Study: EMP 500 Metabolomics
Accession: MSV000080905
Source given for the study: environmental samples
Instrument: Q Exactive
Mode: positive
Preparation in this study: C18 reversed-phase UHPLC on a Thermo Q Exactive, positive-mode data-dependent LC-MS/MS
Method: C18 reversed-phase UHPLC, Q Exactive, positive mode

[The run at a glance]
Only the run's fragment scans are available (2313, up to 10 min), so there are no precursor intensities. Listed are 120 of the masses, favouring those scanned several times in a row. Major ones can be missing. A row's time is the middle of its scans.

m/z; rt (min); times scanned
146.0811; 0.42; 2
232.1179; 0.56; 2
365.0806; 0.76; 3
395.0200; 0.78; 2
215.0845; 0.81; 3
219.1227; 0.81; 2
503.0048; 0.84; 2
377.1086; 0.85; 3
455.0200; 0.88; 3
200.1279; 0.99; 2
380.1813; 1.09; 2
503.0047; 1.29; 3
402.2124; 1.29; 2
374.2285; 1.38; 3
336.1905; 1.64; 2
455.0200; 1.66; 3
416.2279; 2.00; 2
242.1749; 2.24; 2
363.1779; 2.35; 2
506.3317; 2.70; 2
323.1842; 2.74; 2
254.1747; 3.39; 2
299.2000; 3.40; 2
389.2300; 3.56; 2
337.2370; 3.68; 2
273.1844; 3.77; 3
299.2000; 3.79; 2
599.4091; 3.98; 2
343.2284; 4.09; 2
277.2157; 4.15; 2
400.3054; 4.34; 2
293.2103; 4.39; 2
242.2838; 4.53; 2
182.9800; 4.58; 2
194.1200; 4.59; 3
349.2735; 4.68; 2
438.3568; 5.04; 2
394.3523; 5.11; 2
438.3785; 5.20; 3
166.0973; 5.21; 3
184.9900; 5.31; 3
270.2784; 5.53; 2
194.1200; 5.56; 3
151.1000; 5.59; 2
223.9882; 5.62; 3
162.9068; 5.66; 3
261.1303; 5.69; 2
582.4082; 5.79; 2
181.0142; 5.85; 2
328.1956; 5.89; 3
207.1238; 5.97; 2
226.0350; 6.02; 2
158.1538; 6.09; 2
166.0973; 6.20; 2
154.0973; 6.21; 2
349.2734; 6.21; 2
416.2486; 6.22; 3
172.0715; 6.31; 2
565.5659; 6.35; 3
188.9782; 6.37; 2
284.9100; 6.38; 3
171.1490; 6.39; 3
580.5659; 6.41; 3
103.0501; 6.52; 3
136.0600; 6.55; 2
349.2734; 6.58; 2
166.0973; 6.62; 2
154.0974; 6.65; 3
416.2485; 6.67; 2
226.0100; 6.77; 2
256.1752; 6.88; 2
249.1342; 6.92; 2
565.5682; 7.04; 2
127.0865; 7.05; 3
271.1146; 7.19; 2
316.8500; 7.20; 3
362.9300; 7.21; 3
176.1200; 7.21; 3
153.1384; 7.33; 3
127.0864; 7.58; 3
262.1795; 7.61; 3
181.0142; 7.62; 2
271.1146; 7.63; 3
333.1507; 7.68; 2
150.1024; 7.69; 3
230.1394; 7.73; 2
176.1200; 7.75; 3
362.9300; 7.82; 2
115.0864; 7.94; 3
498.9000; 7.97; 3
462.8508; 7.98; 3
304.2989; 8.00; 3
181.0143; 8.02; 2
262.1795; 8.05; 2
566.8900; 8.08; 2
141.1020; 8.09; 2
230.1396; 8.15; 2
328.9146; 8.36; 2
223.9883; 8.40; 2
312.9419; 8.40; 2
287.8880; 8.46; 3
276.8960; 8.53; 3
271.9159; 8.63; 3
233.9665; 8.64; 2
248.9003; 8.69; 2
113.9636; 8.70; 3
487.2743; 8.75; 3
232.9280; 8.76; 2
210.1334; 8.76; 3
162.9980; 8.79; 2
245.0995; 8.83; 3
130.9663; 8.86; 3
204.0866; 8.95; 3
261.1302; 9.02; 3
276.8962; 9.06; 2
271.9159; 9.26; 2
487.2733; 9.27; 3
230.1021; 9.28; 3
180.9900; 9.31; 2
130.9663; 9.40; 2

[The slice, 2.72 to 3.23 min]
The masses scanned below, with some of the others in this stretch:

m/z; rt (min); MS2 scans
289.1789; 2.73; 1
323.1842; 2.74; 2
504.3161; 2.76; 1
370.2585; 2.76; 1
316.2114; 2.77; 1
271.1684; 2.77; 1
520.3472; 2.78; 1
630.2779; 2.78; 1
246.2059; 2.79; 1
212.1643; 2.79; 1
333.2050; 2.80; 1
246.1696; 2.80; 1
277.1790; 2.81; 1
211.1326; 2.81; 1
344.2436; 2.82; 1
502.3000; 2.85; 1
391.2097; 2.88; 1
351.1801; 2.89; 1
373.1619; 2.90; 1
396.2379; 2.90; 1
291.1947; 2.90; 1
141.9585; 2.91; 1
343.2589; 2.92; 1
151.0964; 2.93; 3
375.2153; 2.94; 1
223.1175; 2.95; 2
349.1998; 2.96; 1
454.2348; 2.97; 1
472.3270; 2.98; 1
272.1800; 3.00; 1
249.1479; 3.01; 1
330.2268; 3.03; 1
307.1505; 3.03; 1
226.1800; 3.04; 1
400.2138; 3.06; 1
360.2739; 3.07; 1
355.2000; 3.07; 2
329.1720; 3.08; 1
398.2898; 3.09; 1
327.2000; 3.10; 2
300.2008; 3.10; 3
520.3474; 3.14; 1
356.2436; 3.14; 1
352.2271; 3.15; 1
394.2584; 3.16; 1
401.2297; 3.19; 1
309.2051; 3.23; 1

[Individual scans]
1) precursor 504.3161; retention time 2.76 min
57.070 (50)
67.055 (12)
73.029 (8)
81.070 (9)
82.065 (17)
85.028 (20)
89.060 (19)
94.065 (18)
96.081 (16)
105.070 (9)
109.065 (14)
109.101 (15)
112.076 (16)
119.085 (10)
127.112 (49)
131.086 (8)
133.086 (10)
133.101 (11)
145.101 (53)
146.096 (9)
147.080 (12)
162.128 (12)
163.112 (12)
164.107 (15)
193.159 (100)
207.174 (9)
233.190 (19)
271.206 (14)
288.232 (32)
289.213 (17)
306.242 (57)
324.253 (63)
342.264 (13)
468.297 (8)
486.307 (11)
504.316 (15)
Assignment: Ion C25H46NO9+, likely [M+H]+ of C25H45NO9; structure open. (p = 0.83).
Peak formulas, by exact mass: 57.070 C4H9+ | 67.055 C5H7+ | 73.029 C3H5O2+ | 81.070 C6H9+ | 82.065 C5H8N+ | 85.028 C4H5O2+ | 89.060 C4H9O2+ | 94.065 C6H8N+ | 96.081 C6H10N+ | 105.070 C8H9+ | 109.065 C7H9O+ | 109.101 C8H13+ | 112.076 C6H10NO+ | 119.085 C9H11+ | 127.112 C8H15O+ | 131.086 C10H11+ | 133.086 C6H13O3+ | 133.101 C10H13+ | 145.101 C11H13+ | 146.096 C10H12N+ | 147.080 C10H11O+ | 162.128 C11H16N+ | 163.112 C11H15O+ | 164.107 C10H14NO+ | 193.159 C13H21O+ | 207.174 C14H23O+ | 233.190 C16H25O+ | 271.206 C19H27O+ | 306.242 C19H32NO2+ loss of C6H14O7 | 324.253 C19H34NO3+ loss of C6H12O6 | 342.264 C19H36NO4+ loss of C6H10O5 | 468.297 C25H42NO7+ loss of 2 H2O | 486.307 C25H44NO8+ loss of H2O | 504.316 precursor

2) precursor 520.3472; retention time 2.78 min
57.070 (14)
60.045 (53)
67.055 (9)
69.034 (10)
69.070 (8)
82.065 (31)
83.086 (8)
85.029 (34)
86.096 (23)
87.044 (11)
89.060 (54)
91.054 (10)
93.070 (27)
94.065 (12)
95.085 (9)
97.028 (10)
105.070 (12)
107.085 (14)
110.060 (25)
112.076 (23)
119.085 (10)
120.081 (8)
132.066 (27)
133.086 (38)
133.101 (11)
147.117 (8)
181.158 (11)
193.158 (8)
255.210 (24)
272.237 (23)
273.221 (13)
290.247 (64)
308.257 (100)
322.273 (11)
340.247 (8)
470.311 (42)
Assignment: Ion C26H50NO9+, likely [M+H]+ of C26H49NO9; structure open. (p = 0.73).
Peak formulas, by exact mass: 57.070 C4H9+ | 60.045 C2H6NO+ | 67.055 C5H7+ | 69.034 C4H5O+ | 69.070 C5H9+ | 82.065 C5H8N+ | 83.086 C6H11+ | 85.029 C4H5O2+ | 86.096 C5H12N+ | 87.044 C4H7O2+ | 89.060 C4H9O2+ | 91.054 C7H7+ | 93.070 C7H9+ | 94.065 C6H8N+ | 95.085 C7H11+ | 97.028 C5H5O2+ | 105.070 C8H9+ | 107.085 C8H11+ | 110.060 C6H8NO+ | 112.076 C6H10NO+ | 119.085 C9H11+ | 120.081 C8H10N+ | 132.066 C5H10NO3+ | 133.086 C6H13O3+ | 133.101 C10H13+ | 147.117 C11H15+ | 181.158 C12H21O+ | 193.158 C13H21O+ | 255.210 C19H27+ | 272.237 C19H30N+ | 273.221 C19H29O+ | 308.257 C19H34NO2+ | 322.273 C20H36NO2+ loss of C6H14O7 | 340.247 C19H34NO4+ loss of C7H16O5 | 470.311 C25H44NO7+

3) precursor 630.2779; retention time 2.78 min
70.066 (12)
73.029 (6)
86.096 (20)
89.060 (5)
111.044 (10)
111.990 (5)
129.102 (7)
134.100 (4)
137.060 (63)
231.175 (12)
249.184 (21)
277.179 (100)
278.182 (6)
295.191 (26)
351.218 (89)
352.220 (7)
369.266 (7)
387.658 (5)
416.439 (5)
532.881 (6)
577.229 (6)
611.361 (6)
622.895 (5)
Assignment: By mass alone: 111.044 C6H7O2+, 89.060 C4H9O2+, 86.096 C5H12N+, 73.029 C3H5O2+, 70.066 C4H8N+. No formula scored well. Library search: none.

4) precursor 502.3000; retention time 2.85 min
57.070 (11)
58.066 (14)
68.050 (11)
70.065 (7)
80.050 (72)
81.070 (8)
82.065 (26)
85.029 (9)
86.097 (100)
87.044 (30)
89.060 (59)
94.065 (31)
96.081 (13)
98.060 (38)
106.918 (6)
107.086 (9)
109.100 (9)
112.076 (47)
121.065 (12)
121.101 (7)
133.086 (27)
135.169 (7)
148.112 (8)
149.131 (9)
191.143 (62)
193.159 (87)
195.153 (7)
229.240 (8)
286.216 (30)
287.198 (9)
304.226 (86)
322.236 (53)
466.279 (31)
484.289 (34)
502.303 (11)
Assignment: Ion C25H44NO9+, likely [M+H]+ of C25H43NO9; structure open. (p = 0.91).
Peak formulas, by exact mass: 57.070 C4H9+ | 58.066 C3H8N+ | 68.050 C4H6N+ | 70.065 C4H8N+ | 80.050 C5H6N+ | 81.070 C6H9+ | 82.065 C5H8N+ | 85.029 C4H5O2+ | 86.097 C5H12N+ | 87.044 C4H7O2+ | 89.060 C4H9O2+ | 94.065 C6H8N+ | 96.081 C6H10N+ | 98.060 C5H8NO+ | 107.086 C8H11+ | 109.100 C8H13+ | 112.076 C6H10NO+ | 121.065 C8H9O+ | 121.101 C9H13+ | 133.086 C6H13O3+ | 148.112 C10H14N+ | 191.143 C13H19O+ | 193.159 C13H21O+ | 304.226 C19H30NO2+ loss of C6H14O7 | 322.236 C19H32NO3+ loss of C6H12O6 | 466.279 C25H40NO7+ loss of 2 H2O | 484.289 C25H42NO8+ loss of H2O | 502.303 precursor

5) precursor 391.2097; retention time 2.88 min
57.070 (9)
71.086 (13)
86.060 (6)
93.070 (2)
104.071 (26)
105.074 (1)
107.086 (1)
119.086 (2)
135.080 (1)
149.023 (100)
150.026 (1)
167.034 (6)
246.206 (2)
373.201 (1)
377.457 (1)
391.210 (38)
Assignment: Ion C20H32NaO6+, likely [M+Na]+ of C20H32O6; structure open. (p = 0.96).
Peak formulas, by exact mass: 57.070 C4H9+ | 71.086 C5H11+ | 149.023 C8H5O3+ | 167.034 C8H7O4+ | 391.210 precursor

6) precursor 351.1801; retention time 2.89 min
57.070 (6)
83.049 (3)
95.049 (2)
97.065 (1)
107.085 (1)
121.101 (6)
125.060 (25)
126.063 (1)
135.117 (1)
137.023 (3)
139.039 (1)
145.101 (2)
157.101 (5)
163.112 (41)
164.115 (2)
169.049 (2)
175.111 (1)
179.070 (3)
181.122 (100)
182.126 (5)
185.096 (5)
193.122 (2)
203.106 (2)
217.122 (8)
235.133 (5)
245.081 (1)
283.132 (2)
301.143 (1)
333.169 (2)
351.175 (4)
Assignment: Ion formula probably C19H27O6+. (p = 0.82).
Peak formulas, by exact mass: 57.070 C4H9+ | 121.101 C9H13+ | 125.060 C7H9O2+ | 157.101 C12H13+ loss of C7H14O6 | 163.112 C11H15O+ loss of C8H12O5 | 181.122 C11H17O2+ loss of C8H10O4 | 185.096 C13H13O+ loss of C6H14O5 | 217.122 C14H17O2+ loss of C5H10O4 | 235.133 C14H19O3+ loss of C5H8O3

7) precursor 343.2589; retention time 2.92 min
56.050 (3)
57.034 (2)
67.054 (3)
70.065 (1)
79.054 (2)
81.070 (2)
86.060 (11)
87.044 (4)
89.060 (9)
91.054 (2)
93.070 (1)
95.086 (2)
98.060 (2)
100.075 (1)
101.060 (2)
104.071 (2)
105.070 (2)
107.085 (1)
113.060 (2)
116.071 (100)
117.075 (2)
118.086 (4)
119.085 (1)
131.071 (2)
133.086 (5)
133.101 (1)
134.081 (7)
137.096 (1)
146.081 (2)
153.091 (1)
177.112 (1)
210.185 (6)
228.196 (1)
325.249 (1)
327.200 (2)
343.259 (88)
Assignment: Formula C18H34N2O4 ([M+H]+), rings plus double bonds: 3. No structure assigned.
Peak formulas, by exact mass: 86.060 C4H8NO+ | 116.071 C5H10NO2+ | 118.086 C5H12NO2+ | 134.081 C5H12NO3+ | 210.185 C13H24NO+ loss of C5H11NO3 | 343.259 precursor

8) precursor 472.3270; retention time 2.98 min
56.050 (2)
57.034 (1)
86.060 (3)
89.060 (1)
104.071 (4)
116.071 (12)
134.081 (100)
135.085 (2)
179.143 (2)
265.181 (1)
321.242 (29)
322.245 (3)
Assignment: Candidate ion formulas, none certain: C25H46NO7+, score 0.54. Under C25H46NO7+: peaks explained: 321.242 C20H33O3+, 134.081 C5H12NO3+, 116.071 C5H10NO2+, 104.071 C4H10NO2+. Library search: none.

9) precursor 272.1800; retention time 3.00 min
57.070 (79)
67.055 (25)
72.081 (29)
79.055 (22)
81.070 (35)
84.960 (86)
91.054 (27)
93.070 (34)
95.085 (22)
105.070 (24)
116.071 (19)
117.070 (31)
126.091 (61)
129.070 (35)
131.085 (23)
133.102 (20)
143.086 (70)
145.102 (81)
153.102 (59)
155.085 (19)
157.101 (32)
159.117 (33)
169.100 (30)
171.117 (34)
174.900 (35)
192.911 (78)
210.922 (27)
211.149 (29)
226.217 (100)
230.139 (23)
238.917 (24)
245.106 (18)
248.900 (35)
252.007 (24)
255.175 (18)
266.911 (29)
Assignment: By mass alone: 153.102 C8H13N2O+, 126.091 C7H12NO+, 95.085 C7H11+, 93.070 C7H9+, 81.070 C6H9+, 79.055 C6H7+, 72.081 C4H10N+, 67.055 C5H7+, 57.070 C4H9+. No formula scored well. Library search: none.

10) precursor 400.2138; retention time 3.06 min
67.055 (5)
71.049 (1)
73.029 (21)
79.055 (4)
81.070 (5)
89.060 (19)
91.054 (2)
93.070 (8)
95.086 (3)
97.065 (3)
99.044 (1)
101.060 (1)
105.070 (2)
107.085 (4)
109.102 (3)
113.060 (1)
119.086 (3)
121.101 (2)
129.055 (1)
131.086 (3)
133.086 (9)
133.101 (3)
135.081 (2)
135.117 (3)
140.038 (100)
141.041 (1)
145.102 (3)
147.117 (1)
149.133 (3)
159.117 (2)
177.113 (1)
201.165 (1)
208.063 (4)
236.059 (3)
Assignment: Ion formula probably C20H34NO5S+. (p = 0.66).
Peak formulas, by exact mass: 67.055 C5H7+ | 73.029 C3H5O2+ | 81.070 C6H9+ | 93.070 C7H9+ | 107.085 C8H11+ | 140.038 C3H10NO3S+

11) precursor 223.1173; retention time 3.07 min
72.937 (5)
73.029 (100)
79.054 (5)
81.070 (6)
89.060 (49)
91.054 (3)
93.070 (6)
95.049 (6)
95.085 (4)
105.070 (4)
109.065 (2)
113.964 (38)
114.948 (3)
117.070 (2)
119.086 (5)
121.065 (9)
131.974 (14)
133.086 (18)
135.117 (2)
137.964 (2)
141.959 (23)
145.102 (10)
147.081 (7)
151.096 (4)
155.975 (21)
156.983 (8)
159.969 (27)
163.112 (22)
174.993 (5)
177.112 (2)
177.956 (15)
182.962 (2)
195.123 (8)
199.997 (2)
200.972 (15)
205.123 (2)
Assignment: Ion C9H19O6+, likely [M+H]+ of C9H18O6; structure open. Much of the strong signal is not assigned to this ion.

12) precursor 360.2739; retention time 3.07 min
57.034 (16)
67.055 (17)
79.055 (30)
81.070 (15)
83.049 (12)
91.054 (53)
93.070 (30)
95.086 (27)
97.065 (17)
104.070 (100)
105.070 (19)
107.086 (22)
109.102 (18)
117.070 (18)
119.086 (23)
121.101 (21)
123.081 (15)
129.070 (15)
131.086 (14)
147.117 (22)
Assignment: Ion formula probably C19H38NO5+. (p = 0.85).
Peak formulas, by exact mass: 57.034 C3H5O+ | 67.055 C5H7+ | 79.055 C6H7+ | 81.070 C6H9+ | 83.049 C5H7O+ | 91.054 C7H7+ | 93.070 C7H9+ | 95.086 C7H11+ | 97.065 C6H9O+ | 104.070 C4H10NO2+ | 105.070 C8H9+ | 107.086 C8H11+ | 109.102 C8H13+ | 117.070 C9H9+ | 119.086 C9H11+ | 121.101 C9H13+ | 123.081 C8H11O+ | 129.070 C10H9+ | 131.086 C10H11+ | 147.117 C11H15+

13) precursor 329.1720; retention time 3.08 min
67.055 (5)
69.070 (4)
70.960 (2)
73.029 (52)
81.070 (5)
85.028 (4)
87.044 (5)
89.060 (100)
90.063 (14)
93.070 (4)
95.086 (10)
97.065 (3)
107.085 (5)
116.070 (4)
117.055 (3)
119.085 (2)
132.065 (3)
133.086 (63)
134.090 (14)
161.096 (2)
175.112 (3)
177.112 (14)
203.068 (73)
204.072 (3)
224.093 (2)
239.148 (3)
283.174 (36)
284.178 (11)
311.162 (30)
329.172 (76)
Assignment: Ion formula probably C18H26NaO4+. A better scan would help confirm this. (p = 0.76).
Peak formulas, by exact mass: 67.055 C5H7+ | 73.029 C3H5O2+ | 81.070 C6H9+ | 85.028 C4H5O2+ | 87.044 C4H7O2+ | 93.070 C7H9+ | 95.086 C7H11+ | 107.085 C8H11+ | 203.068 C10H12NaO3+ loss of C8H14O | 311.162 C18H24NaO3+ loss of H2O | 329.172 precursor

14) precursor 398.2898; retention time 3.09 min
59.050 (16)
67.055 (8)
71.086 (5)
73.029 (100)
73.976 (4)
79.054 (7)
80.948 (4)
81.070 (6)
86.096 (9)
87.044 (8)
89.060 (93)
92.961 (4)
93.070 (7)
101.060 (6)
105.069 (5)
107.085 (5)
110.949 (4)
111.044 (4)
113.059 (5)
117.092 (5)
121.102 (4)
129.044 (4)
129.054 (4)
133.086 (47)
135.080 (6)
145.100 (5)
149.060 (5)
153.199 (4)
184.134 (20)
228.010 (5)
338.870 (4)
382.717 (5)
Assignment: The ion is C22H40NO5+. A better scan would help confirm this. (p = 0.96).
Peak formulas, by exact mass: 59.050 C3H7O+ | 67.055 C5H7+ | 71.086 C5H11+ | 73.029 C3H5O2+ | 79.054 C6H7+ | 81.070 C6H9+ | 87.044 C4H7O2+ | 93.070 C7H9+ | 101.060 C5H9O2+ | 105.069 C8H9+ | 107.085 C8H11+ | 111.044 C6H7O2+ | 113.059 C6H9O2+ | 117.092 C6H13O2+ | 121.102 C9H13+ | 129.054 C6H9O3+ | 135.080 C9H11O+ | 145.100 C11H13+ | 149.060 C9H9O2+ | 184.134 C10H18NO2+

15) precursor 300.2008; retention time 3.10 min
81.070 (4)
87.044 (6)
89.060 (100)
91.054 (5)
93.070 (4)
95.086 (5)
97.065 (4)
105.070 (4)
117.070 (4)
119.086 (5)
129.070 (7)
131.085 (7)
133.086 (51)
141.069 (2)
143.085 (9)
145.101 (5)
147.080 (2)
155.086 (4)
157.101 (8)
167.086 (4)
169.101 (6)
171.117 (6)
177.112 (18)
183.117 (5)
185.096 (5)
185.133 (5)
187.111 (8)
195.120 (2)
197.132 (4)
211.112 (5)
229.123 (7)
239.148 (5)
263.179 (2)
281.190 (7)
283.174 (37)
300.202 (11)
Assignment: Likely Hexaethylene glycol, OCCOCCOCCOCCOCCOCCO (C12H26O7, [M+NH4]+). (p = 0.86).
Peak formulas, by exact mass: 81.070 C6H9+ | 87.044 C4H7O2+ | 89.060 C4H9O2+ (piece *CCOCCO) | 91.054 C7H7+ | 95.086 C7H11+ | 97.065 C6H9O+ | 117.070 C9H9+ | 119.086 C9H11+ | 129.070 C10H9+ | 131.085 C10H11+ | 133.086 C6H13O3+ (piece *CCOCCOCCO) | 143.085 C11H11+ | 145.101 C11H13+ | 157.101 C12H13+ | 239.148 C10H23O6+ (piece *OCCOCCOCCOCCOCCO) | 283.174 C12H27O7+ loss of NH3 | 300.202 precursor
Candidates for C12H26O7 [M+NH4]+, with the chance of each: 0.86 Hexaethylene glycol, OCCOCCOCCOCCOCCOCCO | 0.14 other

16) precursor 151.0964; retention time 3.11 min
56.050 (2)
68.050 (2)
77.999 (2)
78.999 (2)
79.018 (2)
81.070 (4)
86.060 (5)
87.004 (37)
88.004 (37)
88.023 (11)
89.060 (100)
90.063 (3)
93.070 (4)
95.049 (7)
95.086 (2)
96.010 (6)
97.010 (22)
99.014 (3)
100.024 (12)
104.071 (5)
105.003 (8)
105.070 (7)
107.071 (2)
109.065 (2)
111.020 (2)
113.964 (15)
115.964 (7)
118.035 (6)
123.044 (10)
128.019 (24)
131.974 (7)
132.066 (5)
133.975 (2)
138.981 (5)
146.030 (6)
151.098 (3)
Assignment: Likely Triethylene glycol, OCCOCCOCCO (C6H14O4, [M+H]+). Much of the strong signal is not assigned to this ion.

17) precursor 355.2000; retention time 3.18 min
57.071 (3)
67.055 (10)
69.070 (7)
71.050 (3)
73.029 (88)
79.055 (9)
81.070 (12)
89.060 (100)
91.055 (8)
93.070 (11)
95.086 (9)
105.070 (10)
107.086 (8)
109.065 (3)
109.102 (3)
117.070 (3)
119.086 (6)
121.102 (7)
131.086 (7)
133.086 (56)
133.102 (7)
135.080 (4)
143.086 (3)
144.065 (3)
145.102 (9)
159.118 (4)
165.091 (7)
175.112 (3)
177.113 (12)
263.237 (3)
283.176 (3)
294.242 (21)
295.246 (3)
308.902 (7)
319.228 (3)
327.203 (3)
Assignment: By mass alone: 165.091 C10H13O2+, 133.102 C10H13+, 133.086 C6H13O3+, 131.086 C10H11+, 121.102 C9H13+, 119.086 C9H11+, 107.086 C8H11+, 105.070 C8H9+, 95.086 C7H11+, 93.070 C7H9+, 91.055 C7H7+, 89.060 C4H9O2+, 81.070 C6H9+, 79.055 C6H7+, 73.029 C3H5O2+, 69.070 C5H9+, 67.055 C5H7+. No formula scored well. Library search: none.

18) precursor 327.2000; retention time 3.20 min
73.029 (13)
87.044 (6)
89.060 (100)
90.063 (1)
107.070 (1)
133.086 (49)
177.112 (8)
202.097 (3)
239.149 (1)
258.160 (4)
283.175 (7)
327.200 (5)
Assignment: Likely heptaethylene glycol, OCCOCCOCCOCCOCCOCCOCCO (C14H30O8, [M+H]+). (p = 0.74).
Peak formulas, by exact mass: 73.029 C3H5O2+ | 87.044 C4H7O2+ | 89.060 C4H9O2+ (piece *CCOCCO) | 133.086 C6H13O3+ (piece *CCOCCOCCO) | 177.112 C8H17O4+ (piece *CCOCCOCCOCCO) | 283.175 C12H27O7+ loss of C2H4O | 327.200 precursor
Candidates for C14H30O8 [M+H]+, with the chance of each: 0.74 heptaethylene glycol, OCCOCCOCCOCCOCCOCCOCCO | 0.26 other

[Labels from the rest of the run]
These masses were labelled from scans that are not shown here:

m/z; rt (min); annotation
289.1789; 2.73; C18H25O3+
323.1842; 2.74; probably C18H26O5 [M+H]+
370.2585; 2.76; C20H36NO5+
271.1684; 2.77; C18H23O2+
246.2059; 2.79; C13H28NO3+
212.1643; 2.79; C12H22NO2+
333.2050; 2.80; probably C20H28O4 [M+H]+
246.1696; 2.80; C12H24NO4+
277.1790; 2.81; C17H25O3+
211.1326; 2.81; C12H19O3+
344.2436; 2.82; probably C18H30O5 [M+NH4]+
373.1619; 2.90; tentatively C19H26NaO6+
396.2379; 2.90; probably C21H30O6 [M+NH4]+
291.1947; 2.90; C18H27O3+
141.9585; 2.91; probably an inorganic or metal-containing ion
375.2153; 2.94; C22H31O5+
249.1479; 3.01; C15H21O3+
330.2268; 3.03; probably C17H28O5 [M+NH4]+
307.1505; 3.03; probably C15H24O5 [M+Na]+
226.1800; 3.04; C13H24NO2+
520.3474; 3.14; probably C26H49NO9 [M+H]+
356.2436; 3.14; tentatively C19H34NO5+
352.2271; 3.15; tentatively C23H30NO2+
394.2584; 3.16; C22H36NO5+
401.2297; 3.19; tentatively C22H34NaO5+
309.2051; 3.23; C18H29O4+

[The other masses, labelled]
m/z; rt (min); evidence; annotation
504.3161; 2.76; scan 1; probably C25H45NO9 [M+H]+
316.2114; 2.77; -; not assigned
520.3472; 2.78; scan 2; probably C26H49NO9 [M+H]+
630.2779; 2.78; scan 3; not assigned
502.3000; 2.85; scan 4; probably C25H43NO9 [M+H]+
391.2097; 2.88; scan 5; probably C20H32O6 [M+Na]+
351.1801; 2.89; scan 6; tentatively C19H27O6+
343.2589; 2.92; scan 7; probably C18H34N2O4 [M+H]+
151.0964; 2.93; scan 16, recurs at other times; likely Triethylene glycol, C6H14O4 [M+H]+ (the spectrum may be mixed), usually a lab contaminant (perhaps background, or a peak's tail)
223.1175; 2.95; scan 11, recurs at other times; probably C9H18O6 [M+H]+ (the spectrum may be mixed) (perhaps background, or a peak's tail)
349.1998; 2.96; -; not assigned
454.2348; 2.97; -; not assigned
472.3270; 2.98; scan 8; not assigned
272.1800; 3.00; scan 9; not assigned
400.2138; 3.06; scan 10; tentatively C20H34NO5S+
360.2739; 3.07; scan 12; tentatively C19H38NO5+
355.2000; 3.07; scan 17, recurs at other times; not assigned (perhaps background, or a peak's tail)
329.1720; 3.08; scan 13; tentatively C18H26NaO4+
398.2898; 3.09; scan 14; probably C22H40NO5+
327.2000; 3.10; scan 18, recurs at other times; likely heptaethylene glycol, C14H30O8 [M+H]+, usually a lab contaminant (perhaps background, or a peak's tail)
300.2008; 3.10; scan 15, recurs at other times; likely Hexaethylene glycol, C12H26O7 [M+NH4]+, usually a lab contaminant (perhaps background, or a peak's tail)